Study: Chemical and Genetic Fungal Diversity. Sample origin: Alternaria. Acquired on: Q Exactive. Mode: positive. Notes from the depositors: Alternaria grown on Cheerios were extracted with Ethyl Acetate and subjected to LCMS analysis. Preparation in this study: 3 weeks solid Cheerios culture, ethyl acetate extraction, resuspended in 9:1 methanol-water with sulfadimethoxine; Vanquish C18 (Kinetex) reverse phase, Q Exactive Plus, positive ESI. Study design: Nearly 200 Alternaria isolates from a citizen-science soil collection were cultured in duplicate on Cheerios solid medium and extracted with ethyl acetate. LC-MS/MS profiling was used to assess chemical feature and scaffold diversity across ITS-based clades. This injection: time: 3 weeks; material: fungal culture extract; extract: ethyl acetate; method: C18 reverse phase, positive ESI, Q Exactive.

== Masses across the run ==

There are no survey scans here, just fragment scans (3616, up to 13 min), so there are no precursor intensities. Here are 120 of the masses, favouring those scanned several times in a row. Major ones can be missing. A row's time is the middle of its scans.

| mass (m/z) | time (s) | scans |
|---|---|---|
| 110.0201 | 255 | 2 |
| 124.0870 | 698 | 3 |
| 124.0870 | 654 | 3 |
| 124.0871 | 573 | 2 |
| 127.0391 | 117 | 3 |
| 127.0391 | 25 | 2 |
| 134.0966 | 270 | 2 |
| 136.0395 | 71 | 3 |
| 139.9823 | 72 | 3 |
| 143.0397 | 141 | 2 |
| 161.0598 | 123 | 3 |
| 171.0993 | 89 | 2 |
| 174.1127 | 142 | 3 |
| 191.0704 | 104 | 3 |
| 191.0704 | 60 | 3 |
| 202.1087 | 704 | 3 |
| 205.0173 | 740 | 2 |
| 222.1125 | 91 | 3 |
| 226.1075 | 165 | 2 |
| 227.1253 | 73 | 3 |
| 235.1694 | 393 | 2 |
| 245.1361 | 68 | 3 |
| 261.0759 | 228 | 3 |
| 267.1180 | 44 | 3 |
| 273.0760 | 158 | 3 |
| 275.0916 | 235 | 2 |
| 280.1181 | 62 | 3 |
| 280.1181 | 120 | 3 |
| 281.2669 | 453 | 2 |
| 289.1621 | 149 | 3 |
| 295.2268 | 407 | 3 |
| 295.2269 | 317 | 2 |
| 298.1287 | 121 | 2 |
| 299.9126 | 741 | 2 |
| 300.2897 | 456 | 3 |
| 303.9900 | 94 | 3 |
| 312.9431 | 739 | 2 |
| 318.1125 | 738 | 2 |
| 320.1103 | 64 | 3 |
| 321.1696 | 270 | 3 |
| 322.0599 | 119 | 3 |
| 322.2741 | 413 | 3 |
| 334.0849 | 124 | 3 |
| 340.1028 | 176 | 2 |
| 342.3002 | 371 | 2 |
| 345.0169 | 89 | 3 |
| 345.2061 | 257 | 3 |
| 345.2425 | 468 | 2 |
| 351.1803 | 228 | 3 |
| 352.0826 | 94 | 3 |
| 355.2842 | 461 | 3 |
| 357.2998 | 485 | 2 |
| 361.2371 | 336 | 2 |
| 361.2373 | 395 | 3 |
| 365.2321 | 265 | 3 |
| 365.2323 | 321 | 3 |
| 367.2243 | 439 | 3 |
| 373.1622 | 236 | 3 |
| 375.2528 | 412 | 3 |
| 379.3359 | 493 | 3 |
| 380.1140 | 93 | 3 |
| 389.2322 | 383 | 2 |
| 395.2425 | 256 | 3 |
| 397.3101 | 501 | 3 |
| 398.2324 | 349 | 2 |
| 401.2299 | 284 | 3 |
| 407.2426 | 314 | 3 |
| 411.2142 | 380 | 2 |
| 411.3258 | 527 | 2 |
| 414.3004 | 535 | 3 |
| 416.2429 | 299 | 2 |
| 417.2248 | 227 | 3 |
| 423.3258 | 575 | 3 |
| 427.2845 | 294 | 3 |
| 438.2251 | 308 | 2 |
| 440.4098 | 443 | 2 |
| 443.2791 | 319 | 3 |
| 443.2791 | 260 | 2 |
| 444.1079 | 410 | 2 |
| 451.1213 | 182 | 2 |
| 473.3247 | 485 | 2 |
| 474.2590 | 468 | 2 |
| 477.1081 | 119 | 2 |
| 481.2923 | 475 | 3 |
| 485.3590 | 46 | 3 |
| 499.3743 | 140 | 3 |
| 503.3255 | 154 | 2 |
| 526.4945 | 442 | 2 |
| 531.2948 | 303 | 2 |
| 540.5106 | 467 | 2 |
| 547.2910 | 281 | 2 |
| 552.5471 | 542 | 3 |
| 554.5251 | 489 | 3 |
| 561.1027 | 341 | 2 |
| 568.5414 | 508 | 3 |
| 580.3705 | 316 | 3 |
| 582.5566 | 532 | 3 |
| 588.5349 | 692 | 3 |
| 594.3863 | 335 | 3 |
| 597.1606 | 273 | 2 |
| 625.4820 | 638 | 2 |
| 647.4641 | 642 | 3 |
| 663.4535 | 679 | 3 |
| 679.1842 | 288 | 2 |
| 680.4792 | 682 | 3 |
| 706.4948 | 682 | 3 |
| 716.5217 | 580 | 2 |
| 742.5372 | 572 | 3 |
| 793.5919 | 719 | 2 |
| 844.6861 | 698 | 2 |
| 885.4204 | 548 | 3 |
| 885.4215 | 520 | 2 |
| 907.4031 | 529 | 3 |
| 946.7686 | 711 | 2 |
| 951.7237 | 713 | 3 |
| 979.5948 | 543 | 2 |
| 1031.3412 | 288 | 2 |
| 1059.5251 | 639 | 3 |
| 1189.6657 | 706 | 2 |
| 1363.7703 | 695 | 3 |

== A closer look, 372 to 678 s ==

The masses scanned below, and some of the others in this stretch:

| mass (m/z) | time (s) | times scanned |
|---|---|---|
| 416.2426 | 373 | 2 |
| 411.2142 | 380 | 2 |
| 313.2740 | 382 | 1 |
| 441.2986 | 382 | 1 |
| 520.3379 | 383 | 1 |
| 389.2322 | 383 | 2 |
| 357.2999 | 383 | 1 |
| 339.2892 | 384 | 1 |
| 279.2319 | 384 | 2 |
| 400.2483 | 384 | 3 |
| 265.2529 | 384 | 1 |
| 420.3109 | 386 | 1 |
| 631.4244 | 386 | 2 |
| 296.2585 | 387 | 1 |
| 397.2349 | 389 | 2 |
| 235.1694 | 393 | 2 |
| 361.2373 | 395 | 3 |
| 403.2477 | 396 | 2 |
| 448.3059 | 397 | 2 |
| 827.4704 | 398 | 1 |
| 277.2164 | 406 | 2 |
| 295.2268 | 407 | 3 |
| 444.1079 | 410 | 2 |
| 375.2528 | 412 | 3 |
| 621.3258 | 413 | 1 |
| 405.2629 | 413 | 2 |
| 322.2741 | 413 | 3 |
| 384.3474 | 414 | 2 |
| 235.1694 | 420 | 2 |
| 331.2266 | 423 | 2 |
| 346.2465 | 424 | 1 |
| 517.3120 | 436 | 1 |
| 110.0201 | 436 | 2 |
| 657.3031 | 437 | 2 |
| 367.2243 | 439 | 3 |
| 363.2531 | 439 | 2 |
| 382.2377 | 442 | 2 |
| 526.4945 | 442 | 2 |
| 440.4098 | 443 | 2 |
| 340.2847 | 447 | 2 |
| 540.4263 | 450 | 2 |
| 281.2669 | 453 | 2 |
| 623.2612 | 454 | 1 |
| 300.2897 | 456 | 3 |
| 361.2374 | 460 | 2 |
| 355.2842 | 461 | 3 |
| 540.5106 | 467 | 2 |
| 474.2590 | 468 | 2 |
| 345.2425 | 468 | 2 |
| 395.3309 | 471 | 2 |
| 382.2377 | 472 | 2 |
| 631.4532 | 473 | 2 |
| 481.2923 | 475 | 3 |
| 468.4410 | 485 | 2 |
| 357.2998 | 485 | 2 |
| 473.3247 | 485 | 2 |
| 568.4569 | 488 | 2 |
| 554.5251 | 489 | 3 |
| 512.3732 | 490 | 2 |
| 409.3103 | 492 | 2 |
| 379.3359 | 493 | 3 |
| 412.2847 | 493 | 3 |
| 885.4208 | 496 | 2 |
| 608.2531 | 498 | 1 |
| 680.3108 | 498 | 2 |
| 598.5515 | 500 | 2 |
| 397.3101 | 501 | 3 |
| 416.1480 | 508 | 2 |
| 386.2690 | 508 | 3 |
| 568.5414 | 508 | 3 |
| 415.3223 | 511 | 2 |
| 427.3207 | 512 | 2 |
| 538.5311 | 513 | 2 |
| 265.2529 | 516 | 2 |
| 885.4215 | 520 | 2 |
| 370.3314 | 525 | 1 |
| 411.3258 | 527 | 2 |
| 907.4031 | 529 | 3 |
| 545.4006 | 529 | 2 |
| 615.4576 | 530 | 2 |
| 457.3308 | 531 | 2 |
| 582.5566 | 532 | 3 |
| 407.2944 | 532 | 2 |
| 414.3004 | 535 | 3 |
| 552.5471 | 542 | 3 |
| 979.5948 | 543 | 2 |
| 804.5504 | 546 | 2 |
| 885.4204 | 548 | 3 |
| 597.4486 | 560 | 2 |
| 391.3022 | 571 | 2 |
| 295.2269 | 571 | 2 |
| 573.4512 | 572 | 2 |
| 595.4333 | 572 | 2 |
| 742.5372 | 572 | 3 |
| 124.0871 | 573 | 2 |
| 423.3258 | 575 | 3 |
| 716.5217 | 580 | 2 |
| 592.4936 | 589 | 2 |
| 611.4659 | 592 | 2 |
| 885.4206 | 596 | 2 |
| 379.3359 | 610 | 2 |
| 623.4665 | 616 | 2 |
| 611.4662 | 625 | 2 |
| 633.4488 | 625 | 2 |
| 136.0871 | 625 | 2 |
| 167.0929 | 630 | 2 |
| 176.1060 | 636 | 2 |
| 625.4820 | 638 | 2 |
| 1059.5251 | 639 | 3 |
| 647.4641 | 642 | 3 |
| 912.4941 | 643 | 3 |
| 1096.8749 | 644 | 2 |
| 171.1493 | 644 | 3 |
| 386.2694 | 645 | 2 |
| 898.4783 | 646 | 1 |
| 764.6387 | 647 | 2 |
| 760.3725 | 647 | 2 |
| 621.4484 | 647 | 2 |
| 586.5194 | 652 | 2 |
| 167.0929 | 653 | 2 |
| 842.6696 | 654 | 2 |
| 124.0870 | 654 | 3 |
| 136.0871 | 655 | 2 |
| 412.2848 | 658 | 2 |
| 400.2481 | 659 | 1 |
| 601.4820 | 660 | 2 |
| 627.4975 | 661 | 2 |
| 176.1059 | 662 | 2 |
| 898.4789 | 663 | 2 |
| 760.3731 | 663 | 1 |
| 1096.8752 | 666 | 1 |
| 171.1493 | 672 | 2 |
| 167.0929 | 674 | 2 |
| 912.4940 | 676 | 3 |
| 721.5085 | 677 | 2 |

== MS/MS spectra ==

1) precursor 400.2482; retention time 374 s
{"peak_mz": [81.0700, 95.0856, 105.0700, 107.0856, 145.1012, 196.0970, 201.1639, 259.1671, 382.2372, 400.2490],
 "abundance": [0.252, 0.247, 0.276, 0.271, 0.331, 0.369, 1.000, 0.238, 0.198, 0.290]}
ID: Fragments: 201.1639 C15H21+, 196.0970 C10H14NO3+, 145.1012 C11H13+, 105.0700 C8H9+. [M+H]+ of C24H33NO4. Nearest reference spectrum Altersetin, C1(C)(C(O)=C2C(=O)C(C(C)O)N=C2O)C(C=CC=CC)C=CC2CC(C)CCC21; the fit is partial, so an isomer is as likely. Alternative with the same formula: CC=CC=CC1C=CC2CC(C)CCC2C1(C)C(=O)c1c(O)[nH]c(C(C)O)c1O.

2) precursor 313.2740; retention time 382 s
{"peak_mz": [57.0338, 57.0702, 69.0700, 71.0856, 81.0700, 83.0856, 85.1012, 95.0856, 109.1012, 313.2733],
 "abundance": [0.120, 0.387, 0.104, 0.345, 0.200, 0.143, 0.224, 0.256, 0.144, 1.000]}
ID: Assigned ions: 109.1012 C8H13+, 95.0856 C7H11+, 85.1012 C6H13+, 81.0700 C6H9+, 71.0856 C5H11+, 57.0702 C4H9+. Composition C19H37O3+; not identified further. May be an in-source fragment.

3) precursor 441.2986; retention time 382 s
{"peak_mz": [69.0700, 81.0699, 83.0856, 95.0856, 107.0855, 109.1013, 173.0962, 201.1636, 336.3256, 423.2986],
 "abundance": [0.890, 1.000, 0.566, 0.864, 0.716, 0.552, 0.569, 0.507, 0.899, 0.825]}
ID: Fragments: 107.0855 C8H11+, 95.0856 C7H11+, 81.0699 C6H9+, 69.0700 C5H9+. Composition C28H41O4+; not identified further.

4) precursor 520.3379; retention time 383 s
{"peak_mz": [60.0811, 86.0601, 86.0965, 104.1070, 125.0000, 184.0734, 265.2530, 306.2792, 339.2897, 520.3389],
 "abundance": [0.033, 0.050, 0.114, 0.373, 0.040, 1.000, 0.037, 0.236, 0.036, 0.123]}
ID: Assigned product ions: 184.0734 C5H15NO4P+, 104.1070 C5H14NO+. lysophosphatidylcholine; LPC 18:2; C26H50NO7P; [M+H]+.

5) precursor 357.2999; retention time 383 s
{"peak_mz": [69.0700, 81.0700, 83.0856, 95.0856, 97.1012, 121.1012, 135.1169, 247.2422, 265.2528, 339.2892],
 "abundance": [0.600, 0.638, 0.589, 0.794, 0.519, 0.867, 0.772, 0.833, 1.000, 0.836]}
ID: Assigned product ions: 339.2892 C21H39O3+, 265.2528 C18H33O+, 247.2422 C18H31+, 95.0856 C7H11+. Lipid MG 18:1 (C21H40O4, [M+H]+), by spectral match.

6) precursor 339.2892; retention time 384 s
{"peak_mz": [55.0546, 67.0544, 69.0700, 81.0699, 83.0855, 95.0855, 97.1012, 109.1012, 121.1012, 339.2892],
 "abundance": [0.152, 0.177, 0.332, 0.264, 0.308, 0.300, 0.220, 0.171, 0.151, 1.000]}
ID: Comes out with scan 5, and the two masses fit one molecule, C21H40O4, as [M+H]+ there and [M+H-H2O]+ here. That would make the ion C21H39O3+.

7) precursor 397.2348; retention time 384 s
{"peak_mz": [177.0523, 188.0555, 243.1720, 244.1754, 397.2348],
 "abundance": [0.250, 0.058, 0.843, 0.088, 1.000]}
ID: Peaks explained: 243.1720 C15H24NaO+, 177.0523 C8H10NaO3+. C23H34NaO4+; most likely C23H34O4 as [M+Na]+. No structure assigned.

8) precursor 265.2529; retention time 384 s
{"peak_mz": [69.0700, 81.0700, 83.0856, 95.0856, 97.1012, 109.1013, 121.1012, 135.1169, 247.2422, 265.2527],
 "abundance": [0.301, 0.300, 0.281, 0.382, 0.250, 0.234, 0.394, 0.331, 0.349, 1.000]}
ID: Fragments: 247.2422 C18H31+, 95.0856 C7H11+. Composition C18H33O+; not identified further. Class: Fatty Acyls.

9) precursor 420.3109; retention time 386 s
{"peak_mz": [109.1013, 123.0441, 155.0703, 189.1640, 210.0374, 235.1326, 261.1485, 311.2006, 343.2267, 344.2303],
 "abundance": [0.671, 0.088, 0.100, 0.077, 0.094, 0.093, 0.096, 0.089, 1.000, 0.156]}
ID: Peaks explained: 343.2267 C22H31O3+, 109.1013 C8H13+. C25H42NO4+; most likely C25H38O4 as [M+NH4]+. No structure assigned.

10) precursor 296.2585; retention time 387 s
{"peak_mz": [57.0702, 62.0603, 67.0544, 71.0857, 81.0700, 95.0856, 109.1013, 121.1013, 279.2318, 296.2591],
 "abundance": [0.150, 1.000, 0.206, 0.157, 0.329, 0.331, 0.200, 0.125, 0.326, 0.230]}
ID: Peaks explained: 279.2318 C18H31O2+, 109.1013 C8H13+, 95.0856 C7H11+, 81.0700 C6H9+, 67.0544 C5H7+, 62.0603 C2H8NO+. Lipid: NAE 16:2 (C18H33NO2, [M+H]+).

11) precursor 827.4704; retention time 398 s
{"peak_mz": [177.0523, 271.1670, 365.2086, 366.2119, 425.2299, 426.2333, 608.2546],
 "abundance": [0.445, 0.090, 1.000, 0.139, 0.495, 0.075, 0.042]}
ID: Assigned ions: 425.2299 C24H34NaO5+, 365.2086 C22H30NaO3+, 271.1670 C16H24NaO2+, 177.0523 C8H10NaO3+. Composition C48H68NaO10+; not identified further.

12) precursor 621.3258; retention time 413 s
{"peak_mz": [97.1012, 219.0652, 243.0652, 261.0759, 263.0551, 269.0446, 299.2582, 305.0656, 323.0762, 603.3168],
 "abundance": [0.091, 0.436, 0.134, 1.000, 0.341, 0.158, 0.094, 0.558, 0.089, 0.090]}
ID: Formula candidates: C33H49O11+, score 0.84. The first would be C33H48O11 as [M+H]+. Under C33H49O11+: fragments: 305.0656 C15H13O7+, 263.0551 C13H11O6+, 261.0759 C14H13O5+, 219.0652 C12H11O4+.

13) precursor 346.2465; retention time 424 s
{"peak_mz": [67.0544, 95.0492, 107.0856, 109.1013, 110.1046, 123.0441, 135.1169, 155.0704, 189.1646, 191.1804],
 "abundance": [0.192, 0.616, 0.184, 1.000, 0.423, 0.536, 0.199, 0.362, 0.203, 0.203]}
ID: Tentative composition C22H33O3+. What was isolated is the M+1 isotope of that ion.

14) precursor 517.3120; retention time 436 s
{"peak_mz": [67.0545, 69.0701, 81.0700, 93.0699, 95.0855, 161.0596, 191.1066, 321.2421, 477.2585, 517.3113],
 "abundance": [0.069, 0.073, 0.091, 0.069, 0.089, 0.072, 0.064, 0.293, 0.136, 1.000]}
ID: By mass alone: 95.0855 C7H11+, 93.0699 C7H9+, 81.0700 C6H9+, 69.0701 C5H9+, 67.0545 C5H7+.

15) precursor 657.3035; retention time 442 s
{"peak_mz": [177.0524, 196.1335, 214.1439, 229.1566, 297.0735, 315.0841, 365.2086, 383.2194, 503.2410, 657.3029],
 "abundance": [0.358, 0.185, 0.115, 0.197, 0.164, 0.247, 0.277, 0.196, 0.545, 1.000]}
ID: Unassigned.

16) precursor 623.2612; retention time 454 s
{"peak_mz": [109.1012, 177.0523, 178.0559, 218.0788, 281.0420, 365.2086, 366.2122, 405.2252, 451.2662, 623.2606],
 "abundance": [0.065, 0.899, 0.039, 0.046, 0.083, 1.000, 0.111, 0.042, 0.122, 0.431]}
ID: By mass alone: 109.1012 C8H13+. Formula candidates: C28H44N2NaO10S+, score 0.19.

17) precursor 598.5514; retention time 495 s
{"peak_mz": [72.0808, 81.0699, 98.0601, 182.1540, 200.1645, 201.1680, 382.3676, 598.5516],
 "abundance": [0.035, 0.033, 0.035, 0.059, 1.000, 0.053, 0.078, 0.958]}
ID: Assigned product ions: 382.3676 C24H48NO2+, 200.1645 C11H22NO2+. Tentative composition C35H72N3O4+.

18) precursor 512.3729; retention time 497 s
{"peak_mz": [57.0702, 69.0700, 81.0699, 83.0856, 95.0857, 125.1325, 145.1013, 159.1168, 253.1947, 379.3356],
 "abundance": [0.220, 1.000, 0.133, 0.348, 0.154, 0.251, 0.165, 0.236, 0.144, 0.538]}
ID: Assigned product ions: 379.3356 C28H43+, 83.0856 C6H11+, 69.0700 C5H9+. Tentative composition C32H50NO4+.

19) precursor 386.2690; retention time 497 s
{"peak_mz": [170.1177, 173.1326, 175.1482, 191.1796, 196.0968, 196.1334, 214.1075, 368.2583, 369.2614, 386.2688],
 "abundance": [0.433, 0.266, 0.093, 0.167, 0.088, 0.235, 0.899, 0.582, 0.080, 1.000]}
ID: Neutral losses: H2O to 368.2583. Assigned product ions: 368.2583 C24H34NO2+, 196.1334 C11H18NO2+, 173.1326 C13H17+, 170.1177 C9H16NO2+. C24H36NO3+; most likely C24H35NO3 as [M+H]+. No structure assigned.

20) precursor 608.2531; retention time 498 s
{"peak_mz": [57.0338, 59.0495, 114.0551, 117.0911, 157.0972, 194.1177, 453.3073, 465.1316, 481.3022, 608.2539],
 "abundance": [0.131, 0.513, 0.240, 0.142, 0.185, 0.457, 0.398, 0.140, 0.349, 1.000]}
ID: By mass alone: 157.0972 C7H13N2O2+, 117.0911 C6H13O2+, 114.0551 C5H8NO2+, 59.0495 C3H7O+, 57.0338 C3H5O+.

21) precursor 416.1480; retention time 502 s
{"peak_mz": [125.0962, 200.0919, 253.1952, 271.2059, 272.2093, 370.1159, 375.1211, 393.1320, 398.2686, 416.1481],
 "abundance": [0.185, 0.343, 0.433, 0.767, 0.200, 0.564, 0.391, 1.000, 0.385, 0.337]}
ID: By mass alone: 125.0962 C8H13O+.

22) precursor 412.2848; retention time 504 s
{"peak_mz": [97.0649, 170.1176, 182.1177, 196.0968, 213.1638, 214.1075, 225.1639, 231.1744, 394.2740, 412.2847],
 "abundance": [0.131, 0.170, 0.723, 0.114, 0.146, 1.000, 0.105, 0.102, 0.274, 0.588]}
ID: Neutral losses: H2O to 394.2740. Fragment formulas: 394.2740 C26H36NO2+, 213.1638 C16H21+, 182.1177 C10H16NO2+, 170.1176 C9H16NO2+. Composition C26H38NO3+; not identified further. Class: Prenol lipids.

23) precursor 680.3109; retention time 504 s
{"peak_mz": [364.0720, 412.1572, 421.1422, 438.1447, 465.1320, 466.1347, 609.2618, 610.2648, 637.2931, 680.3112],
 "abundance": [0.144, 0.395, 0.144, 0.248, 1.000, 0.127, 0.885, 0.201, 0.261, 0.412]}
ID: Unknown.

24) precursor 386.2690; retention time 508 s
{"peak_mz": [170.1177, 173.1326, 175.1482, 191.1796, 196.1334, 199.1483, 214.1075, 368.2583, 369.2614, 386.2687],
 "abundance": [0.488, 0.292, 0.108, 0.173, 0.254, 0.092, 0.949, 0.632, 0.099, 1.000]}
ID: Neutral losses: H2O to 368.2583. Assigned product ions: 368.2583 C24H34NO2+, 173.1326 C13H17+, 170.1177 C9H16NO2+. C24H36NO3+; most likely C24H35NO3 as [M+H]+. No structure assigned.

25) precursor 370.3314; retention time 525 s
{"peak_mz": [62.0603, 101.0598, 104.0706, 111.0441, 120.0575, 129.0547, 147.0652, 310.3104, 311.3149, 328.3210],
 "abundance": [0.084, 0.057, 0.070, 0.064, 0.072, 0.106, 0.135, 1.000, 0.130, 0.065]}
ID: Assigned ions: 310.3104 C20H40NO+, 129.0547 C6H9O3+, 62.0603 C2H8NO+. C22H44NO3+; most likely C22H43NO3 as [M+H]+. No structure assigned.
Chance of each structure for C22H43NO3 [M+H]+:
  2-(octadecanoylamino)ethyl acetate, CCCCCCCCCCCCCCCCCC(=O)NCCOC(C)=O: 0.21
  something else: 0.79

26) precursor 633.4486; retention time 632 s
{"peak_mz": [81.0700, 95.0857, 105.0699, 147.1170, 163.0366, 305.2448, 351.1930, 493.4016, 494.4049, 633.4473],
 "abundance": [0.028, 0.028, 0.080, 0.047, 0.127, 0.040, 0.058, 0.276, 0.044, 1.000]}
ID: Assigned product ions: 493.4016 C32H54NaO2+, 351.1930 C21H28NaO3+, 305.2448 C18H34NaO2+, 163.0366 C7H8NaO3+, 147.1170 C11H15+, 105.0699 C8H9+. C39H62NaO5+; most likely C39H62O5 as [M+Na]+. No structure assigned.

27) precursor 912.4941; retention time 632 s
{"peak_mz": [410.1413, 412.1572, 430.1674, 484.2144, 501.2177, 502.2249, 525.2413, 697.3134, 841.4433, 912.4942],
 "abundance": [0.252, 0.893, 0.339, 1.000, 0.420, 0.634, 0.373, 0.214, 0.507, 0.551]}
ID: Not annotated.

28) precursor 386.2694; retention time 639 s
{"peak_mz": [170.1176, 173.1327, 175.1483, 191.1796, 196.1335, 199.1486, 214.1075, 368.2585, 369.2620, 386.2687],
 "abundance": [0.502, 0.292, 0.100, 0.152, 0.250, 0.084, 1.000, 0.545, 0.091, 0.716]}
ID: Neutral losses: H2O to 368.2585. Assigned product ions: 368.2585 C24H34NO2+, 196.1335 C11H18NO2+, 173.1327 C13H17+, 170.1176 C9H16NO2+. C24H36NO3+; most likely C24H35NO3 as [M+H]+. No structure assigned.

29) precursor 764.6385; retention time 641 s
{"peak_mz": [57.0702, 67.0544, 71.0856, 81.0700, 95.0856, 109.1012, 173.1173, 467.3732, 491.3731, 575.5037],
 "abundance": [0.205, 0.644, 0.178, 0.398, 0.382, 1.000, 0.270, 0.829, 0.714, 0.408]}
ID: Assigned product ions: 491.3731 C30H51O5+, 467.3732 C28H51O5+, 109.1012 C8H13+. Tentative composition C46H86NO7+.

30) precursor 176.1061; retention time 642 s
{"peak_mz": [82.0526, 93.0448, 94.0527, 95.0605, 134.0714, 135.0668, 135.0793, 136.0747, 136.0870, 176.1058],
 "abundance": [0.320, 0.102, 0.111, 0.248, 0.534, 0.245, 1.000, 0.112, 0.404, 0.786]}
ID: By mass alone: 136.0870 C7H10N3+, 135.0668 C6H7N4+, 134.0714 C7H8N3+.

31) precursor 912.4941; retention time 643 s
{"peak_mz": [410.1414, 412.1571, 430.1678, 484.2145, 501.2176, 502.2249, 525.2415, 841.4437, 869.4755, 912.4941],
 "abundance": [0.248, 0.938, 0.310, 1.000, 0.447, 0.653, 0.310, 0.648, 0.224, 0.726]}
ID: Unknown.

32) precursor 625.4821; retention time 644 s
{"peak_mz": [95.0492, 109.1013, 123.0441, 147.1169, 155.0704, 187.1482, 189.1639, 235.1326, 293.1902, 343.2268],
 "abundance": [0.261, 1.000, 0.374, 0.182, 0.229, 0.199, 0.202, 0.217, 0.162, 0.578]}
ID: Peaks explained: 343.2268 C22H31O3+, 123.0441 C7H7O2+, 109.1013 C8H13+, 95.0492 C6H7O+. C40H65O5+; most likely C40H64O5 as [M+H]+. No structure assigned.

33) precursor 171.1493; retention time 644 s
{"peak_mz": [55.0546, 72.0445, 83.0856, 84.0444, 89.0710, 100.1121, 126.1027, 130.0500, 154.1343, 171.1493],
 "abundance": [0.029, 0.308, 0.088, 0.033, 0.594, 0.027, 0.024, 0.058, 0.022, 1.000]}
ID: Assigned product ions: 89.0710 C3H9N2O+, 72.0445 C3H6NO+. C9H19N2O+; most likely C9H18N2O as [M+H]+. No structure assigned.
Chance of each structure for C9H18N2O [M+H]+:
  3-Cyclohexyl-1,1-dimethylurea, CN(C)C(=O)NC1CCCCC1: 0.24
  something else: 0.76

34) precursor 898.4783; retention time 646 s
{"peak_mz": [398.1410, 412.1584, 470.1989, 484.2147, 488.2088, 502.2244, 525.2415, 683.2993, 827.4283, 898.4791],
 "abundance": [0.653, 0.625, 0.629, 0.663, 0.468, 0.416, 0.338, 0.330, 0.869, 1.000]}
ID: No annotation.

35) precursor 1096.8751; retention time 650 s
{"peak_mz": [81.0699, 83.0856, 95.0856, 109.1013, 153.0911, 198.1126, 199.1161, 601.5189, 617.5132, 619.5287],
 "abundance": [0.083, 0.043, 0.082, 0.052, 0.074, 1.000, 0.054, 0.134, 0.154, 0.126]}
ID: By mass alone: 109.1013 C8H13+, 95.0856 C7H11+, 81.0699 C6H9+.

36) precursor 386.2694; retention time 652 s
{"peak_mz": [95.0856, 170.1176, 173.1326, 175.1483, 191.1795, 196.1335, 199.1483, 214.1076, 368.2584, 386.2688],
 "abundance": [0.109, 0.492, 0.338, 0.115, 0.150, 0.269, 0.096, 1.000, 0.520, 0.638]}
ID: Neutral losses: H2O to 368.2584. C24H36NO3+; most likely C24H35NO3 as [M+H]+. No structure assigned.

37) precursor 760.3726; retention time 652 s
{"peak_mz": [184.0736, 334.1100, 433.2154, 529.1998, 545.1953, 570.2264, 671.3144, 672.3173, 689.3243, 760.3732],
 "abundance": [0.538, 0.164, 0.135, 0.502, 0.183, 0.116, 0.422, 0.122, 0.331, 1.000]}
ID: No annotation.

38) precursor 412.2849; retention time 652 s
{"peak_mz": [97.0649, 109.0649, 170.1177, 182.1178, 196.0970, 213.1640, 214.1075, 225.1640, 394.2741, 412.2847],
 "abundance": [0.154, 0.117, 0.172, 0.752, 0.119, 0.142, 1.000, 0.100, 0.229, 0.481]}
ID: Neutral losses: H2O to 394.2741. Assigned ions: 394.2741 C26H36NO2+, 182.1178 C10H16NO2+. Composition C26H38NO3+; not identified further.

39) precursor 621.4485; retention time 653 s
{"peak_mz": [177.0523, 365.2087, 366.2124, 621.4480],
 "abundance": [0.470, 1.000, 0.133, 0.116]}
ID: C38H62NaO5+; most likely C38H62O5 as [M+Na]+. No structure assigned. A better scan would help confirm this.

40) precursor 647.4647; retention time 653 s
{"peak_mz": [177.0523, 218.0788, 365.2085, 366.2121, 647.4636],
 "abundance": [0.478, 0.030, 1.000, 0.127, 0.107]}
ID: Appears at about the same time as scan 32, and together they fit one molecule, C40H64O5, as [M+H]+ there and [M+Na]+ here. The ion is then C40H64NaO5+.

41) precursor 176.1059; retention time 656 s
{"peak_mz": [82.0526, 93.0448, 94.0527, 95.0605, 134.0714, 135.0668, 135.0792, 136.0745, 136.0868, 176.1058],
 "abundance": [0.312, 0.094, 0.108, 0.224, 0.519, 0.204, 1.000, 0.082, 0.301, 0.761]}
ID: By mass alone: 136.0868 C7H10N3+, 135.0668 C6H7N4+, 134.0714 C7H8N3+.

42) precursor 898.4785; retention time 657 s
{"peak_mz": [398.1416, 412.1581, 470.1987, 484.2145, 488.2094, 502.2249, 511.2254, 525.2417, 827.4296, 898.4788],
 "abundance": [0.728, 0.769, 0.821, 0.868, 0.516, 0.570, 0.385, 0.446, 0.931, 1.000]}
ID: Unknown.

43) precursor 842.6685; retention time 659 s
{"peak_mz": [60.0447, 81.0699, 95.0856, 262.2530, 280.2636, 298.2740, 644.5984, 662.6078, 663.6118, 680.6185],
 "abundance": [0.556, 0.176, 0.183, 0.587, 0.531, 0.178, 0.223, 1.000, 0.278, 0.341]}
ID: Fragment formulas: 680.6185 C42H82NO5+, 662.6078 C42H80NO4+, 644.5984 C42H78NO3+, 280.2636 C18H34NO+, 262.2530 C18H32N+, 60.0447 C2H6NO+. Tentatively the lipid HexCer 42:2;O4 (C48H91NO10, [M+H]+).

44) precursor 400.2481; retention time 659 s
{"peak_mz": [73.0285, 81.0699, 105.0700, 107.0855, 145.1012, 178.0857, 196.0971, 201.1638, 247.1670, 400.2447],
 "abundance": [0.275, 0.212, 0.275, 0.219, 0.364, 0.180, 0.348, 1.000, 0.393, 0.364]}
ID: Assigned product ions: 201.1638 C15H21+, 196.0971 C10H14NO3+, 145.1012 C11H13+, 73.0285 C3H5O2+. [M+H]+ of C24H33NO4, probably Altersetin, CC=CC=CC1C=CC2CC(C)CCC2C1(C)C(O)=C1C(=O)NC(C(C)O)C1=O.
Chance of each structure for C24H33NO4 [M+H]+:
  Altersetin, CC=CC=CC1C=CC2CC(C)CCC2C1(C)C(O)=C1C(=O)NC(C(C)O)C1=O: 0.77
  CC=CC=CC1C=CC2CC(C)CCC2C1(C)C(O)=C1C(=O)C(CO)N(C)C1=O: 0.10
  something else: 0.13

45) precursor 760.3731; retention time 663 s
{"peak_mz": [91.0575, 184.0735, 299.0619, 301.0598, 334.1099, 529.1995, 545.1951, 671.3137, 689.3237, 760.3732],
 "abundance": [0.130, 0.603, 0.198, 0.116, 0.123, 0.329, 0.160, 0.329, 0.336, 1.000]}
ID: No annotation.

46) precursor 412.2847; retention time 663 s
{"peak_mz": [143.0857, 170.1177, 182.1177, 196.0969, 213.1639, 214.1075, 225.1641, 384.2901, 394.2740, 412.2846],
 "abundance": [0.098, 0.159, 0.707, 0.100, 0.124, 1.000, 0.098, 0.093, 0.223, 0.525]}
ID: Neutral losses: H2O to 394.2740. Assigned ions: 394.2740 C26H36NO2+, 182.1177 C10H16NO2+, 170.1177 C9H16NO2+. Composition C26H38NO3+; not identified further. Class: Prenol lipids.

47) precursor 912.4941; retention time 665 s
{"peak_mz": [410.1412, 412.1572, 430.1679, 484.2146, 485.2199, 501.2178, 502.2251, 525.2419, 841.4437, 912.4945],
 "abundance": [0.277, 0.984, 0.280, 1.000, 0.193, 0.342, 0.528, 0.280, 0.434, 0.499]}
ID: Unassigned.

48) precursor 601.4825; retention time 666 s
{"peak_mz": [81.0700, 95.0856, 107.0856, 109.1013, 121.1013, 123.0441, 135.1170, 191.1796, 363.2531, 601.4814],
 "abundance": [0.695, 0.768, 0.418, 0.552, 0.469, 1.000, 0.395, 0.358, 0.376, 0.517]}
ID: Tentative composition C38H65O5+.

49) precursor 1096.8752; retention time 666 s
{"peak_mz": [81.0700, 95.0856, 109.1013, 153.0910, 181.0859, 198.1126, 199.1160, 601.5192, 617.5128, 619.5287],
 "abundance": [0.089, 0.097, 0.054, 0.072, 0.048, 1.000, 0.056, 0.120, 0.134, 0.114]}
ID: By mass alone: 109.1013 C8H13+, 95.0856 C7H11+, 81.0700 C6H9+.

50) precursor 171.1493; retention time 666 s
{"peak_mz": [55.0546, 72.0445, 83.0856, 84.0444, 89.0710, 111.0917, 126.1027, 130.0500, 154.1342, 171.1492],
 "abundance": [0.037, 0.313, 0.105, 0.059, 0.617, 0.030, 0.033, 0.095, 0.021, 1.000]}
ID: Fragments: 111.0917 C6H11N2+, 89.0710 C3H9N2O+, 84.0444 C4H6NO+, 83.0856 C6H11+, 72.0445 C3H6NO+, 55.0546 C4H7+. C9H19N2O+; most likely C9H18N2O as [M+H]+. No structure assigned.
Chance of each structure for C9H18N2O [M+H]+:
  3-Cyclohexyl-1,1-dimethylurea, CN(C)C(=O)NC1CCCCC1: 0.24
  something else: 0.76

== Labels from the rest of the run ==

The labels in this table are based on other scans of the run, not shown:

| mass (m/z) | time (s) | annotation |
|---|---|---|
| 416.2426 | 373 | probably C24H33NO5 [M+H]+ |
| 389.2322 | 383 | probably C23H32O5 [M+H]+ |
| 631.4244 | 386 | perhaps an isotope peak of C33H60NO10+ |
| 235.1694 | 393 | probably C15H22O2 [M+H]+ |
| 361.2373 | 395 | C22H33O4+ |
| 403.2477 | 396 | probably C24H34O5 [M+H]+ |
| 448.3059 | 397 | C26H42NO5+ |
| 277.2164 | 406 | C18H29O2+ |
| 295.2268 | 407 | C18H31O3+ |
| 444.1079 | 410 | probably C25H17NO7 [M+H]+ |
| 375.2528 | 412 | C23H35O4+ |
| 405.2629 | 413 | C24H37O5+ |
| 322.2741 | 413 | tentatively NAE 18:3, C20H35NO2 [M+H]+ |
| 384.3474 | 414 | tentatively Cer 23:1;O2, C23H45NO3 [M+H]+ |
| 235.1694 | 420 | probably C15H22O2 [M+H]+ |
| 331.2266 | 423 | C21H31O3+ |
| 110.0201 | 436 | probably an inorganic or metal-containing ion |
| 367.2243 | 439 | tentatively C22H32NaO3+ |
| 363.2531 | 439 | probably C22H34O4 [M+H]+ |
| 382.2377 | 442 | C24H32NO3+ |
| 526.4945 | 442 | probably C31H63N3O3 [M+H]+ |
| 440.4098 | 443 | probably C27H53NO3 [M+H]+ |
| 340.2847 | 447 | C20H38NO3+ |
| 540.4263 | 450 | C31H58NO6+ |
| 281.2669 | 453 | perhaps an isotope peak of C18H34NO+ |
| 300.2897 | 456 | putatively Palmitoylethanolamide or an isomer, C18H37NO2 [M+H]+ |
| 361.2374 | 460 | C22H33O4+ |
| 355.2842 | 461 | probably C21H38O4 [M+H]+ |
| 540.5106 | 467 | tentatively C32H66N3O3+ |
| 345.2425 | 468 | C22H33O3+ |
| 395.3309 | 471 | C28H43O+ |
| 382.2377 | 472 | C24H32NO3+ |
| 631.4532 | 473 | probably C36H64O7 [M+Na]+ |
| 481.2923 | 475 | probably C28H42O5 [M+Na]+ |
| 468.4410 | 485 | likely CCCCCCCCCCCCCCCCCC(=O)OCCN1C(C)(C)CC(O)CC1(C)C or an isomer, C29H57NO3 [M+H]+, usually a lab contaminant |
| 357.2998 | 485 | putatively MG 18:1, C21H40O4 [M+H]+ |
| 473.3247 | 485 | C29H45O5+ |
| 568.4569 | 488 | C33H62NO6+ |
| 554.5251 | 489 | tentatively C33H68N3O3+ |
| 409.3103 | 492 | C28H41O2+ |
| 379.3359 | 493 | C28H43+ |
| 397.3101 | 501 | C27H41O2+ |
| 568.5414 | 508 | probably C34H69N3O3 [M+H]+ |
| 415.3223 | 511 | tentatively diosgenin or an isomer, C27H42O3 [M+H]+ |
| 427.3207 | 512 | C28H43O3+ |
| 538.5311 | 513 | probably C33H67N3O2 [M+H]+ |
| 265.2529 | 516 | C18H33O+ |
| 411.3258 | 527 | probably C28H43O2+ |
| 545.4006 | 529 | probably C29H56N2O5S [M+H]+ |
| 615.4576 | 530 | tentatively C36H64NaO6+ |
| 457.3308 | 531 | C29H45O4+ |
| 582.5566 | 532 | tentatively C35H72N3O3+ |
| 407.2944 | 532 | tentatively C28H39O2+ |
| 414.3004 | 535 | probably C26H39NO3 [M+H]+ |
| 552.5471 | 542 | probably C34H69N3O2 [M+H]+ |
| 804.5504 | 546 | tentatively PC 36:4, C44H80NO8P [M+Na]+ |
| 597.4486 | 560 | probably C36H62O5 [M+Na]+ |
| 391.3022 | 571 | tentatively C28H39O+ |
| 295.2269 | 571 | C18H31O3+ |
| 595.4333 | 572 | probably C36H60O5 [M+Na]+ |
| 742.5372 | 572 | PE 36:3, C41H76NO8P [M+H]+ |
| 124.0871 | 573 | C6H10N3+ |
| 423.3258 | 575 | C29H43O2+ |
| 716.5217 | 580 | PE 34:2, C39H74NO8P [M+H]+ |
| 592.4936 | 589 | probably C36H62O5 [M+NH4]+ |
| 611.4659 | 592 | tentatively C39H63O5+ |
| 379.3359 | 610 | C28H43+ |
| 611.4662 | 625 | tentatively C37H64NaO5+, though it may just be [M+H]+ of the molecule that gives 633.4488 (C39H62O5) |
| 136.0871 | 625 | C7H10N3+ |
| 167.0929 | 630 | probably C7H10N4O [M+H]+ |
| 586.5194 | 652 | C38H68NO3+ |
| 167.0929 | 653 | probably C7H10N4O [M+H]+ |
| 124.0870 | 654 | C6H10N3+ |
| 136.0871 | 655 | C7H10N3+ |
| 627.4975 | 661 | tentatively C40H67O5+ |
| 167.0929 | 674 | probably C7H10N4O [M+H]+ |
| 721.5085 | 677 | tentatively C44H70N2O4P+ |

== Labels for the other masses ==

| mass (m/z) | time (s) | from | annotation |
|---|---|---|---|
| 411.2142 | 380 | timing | probably [M+Na]+ of the molecule that gives 389.2322 (C23H32O5) |
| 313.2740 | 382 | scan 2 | C19H37O3+ |
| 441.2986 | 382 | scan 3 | C28H41O4+ |
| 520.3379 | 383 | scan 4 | LPC 18:2, C26H50NO7P [M+H]+ |
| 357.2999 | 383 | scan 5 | putatively MG 18:1, C21H40O4 [M+H]+ |
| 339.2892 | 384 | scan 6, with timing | probably [M+H-H2O]+ of the molecule that gives 357.2999 (putatively MG 18:1) |
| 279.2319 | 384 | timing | probably [M+H-NH3]+ of the molecule that gives 296.2585 (NAE 16:2) |
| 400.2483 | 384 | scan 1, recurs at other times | tentatively Altersetin or an isomer, C24H33NO4 [M+H]+ (perhaps background, or a peak's tail) |
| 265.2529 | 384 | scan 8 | C18H33O+ |
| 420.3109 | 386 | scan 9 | probably C25H38O4 [M+NH4]+ |
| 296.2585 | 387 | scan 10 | NAE 16:2, C18H33NO2 [M+H]+ |
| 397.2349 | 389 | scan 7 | probably C23H34O4 [M+Na]+ |
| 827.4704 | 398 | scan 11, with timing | probably [2M+Na]+ of the molecule that gives 403.2477 (C24H34O5) |
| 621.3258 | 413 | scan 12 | not assigned |
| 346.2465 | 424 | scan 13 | perhaps an isotope peak of C22H33O3+ |
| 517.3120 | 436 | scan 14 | not assigned |
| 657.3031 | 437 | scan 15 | not assigned |
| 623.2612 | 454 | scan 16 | not assigned |
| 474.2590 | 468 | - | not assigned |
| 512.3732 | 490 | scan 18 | tentatively C32H50NO4+ |
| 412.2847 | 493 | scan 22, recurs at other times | C26H38NO3+ (perhaps background, or a peak's tail) |
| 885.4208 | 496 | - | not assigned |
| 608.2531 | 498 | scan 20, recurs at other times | not assigned (perhaps background, or a peak's tail) |
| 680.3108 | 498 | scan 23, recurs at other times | not assigned (perhaps background, or a peak's tail) |
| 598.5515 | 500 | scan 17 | tentatively C35H72N3O4+ |
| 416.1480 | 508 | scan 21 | not assigned |
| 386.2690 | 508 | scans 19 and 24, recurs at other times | probably C24H35NO3 [M+H]+ (perhaps background, or a peak's tail) |
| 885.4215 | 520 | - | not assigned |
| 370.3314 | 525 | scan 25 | probably C22H43NO3 [M+H]+ |
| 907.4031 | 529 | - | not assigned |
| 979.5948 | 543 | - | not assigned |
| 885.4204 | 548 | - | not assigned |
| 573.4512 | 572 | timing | probably [M+H]+ of the molecule that gives 595.4333 (C36H60O5) |
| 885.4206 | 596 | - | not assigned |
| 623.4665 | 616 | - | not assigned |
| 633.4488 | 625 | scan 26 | probably C39H62O5 [M+Na]+ |
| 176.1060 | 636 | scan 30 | not assigned |
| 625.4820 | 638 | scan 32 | probably C40H64O5 [M+H]+ |
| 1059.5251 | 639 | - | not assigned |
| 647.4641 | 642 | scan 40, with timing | probably [M+Na]+ of the molecule that gives 625.4820 (C40H64O5) |
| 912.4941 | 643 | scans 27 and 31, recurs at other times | not assigned (perhaps background, or a peak's tail) |
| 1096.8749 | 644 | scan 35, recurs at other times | not assigned (perhaps background, or a peak's tail) |
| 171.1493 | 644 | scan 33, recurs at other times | probably C9H18N2O [M+H]+ (perhaps background, or a peak's tail) |
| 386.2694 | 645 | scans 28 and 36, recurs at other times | probably C24H35NO3 [M+H]+ (perhaps background, or a peak's tail) |
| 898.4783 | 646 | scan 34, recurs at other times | not assigned (perhaps background, or a peak's tail) |
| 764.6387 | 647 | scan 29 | tentatively C46H86NO7+ |
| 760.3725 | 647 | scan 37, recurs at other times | not assigned (perhaps background, or a peak's tail) |
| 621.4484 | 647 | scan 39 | probably C38H62O5 [M+Na]+ |
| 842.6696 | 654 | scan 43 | tentatively HexCer 42:2;O4, C48H91NO10 [M+H]+ |
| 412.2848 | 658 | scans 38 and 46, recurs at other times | C26H38NO3+ (perhaps background, or a peak's tail) |
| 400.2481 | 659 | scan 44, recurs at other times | likely Altersetin, C24H33NO4 [M+H]+ (perhaps background, or a peak's tail) |
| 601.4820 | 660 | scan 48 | tentatively C38H65O5+ |
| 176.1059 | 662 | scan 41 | not assigned |
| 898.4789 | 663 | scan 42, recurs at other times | not assigned (perhaps background, or a peak's tail) |
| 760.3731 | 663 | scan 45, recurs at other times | not assigned (perhaps background, or a peak's tail) |
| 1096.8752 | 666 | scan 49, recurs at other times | not assigned (perhaps background, or a peak's tail) |
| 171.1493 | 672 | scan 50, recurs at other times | probably C9H18N2O [M+H]+ (perhaps background, or a peak's tail) |
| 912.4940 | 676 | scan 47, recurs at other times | not assigned (perhaps background, or a peak's tail) |

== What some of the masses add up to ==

- At 383 s, 2 masses probably come from one molecule, C23H32O5: 389.2322 [M+H]+ and 411.2142 [M+Na]+.
- At 383 s, 2 masses probably come from one molecule, putatively MG 18:1 (C21H40O4): 357.2999 [M+H]+ and 339.2892 [M+H-H2O]+.
- At 387 s, 2 masses probably come from one molecule, NAE 16:2 (C18H33NO2): 296.2585 [M+H]+ and 279.2319 [M+H-NH3]+.
- At 396 s, 2 masses probably come from one molecule, C24H34O5: 403.2477 [M+H]+ and 827.4704 [2M+Na]+.
- At 572 s, 2 masses probably come from one molecule, C36H60O5: 595.4333 [M+Na]+ and 573.4512 [M+H]+.
- At 638 s, 2 masses probably come from one molecule, C40H64O5: 625.4820 [M+H]+ and 647.4641 [M+Na]+.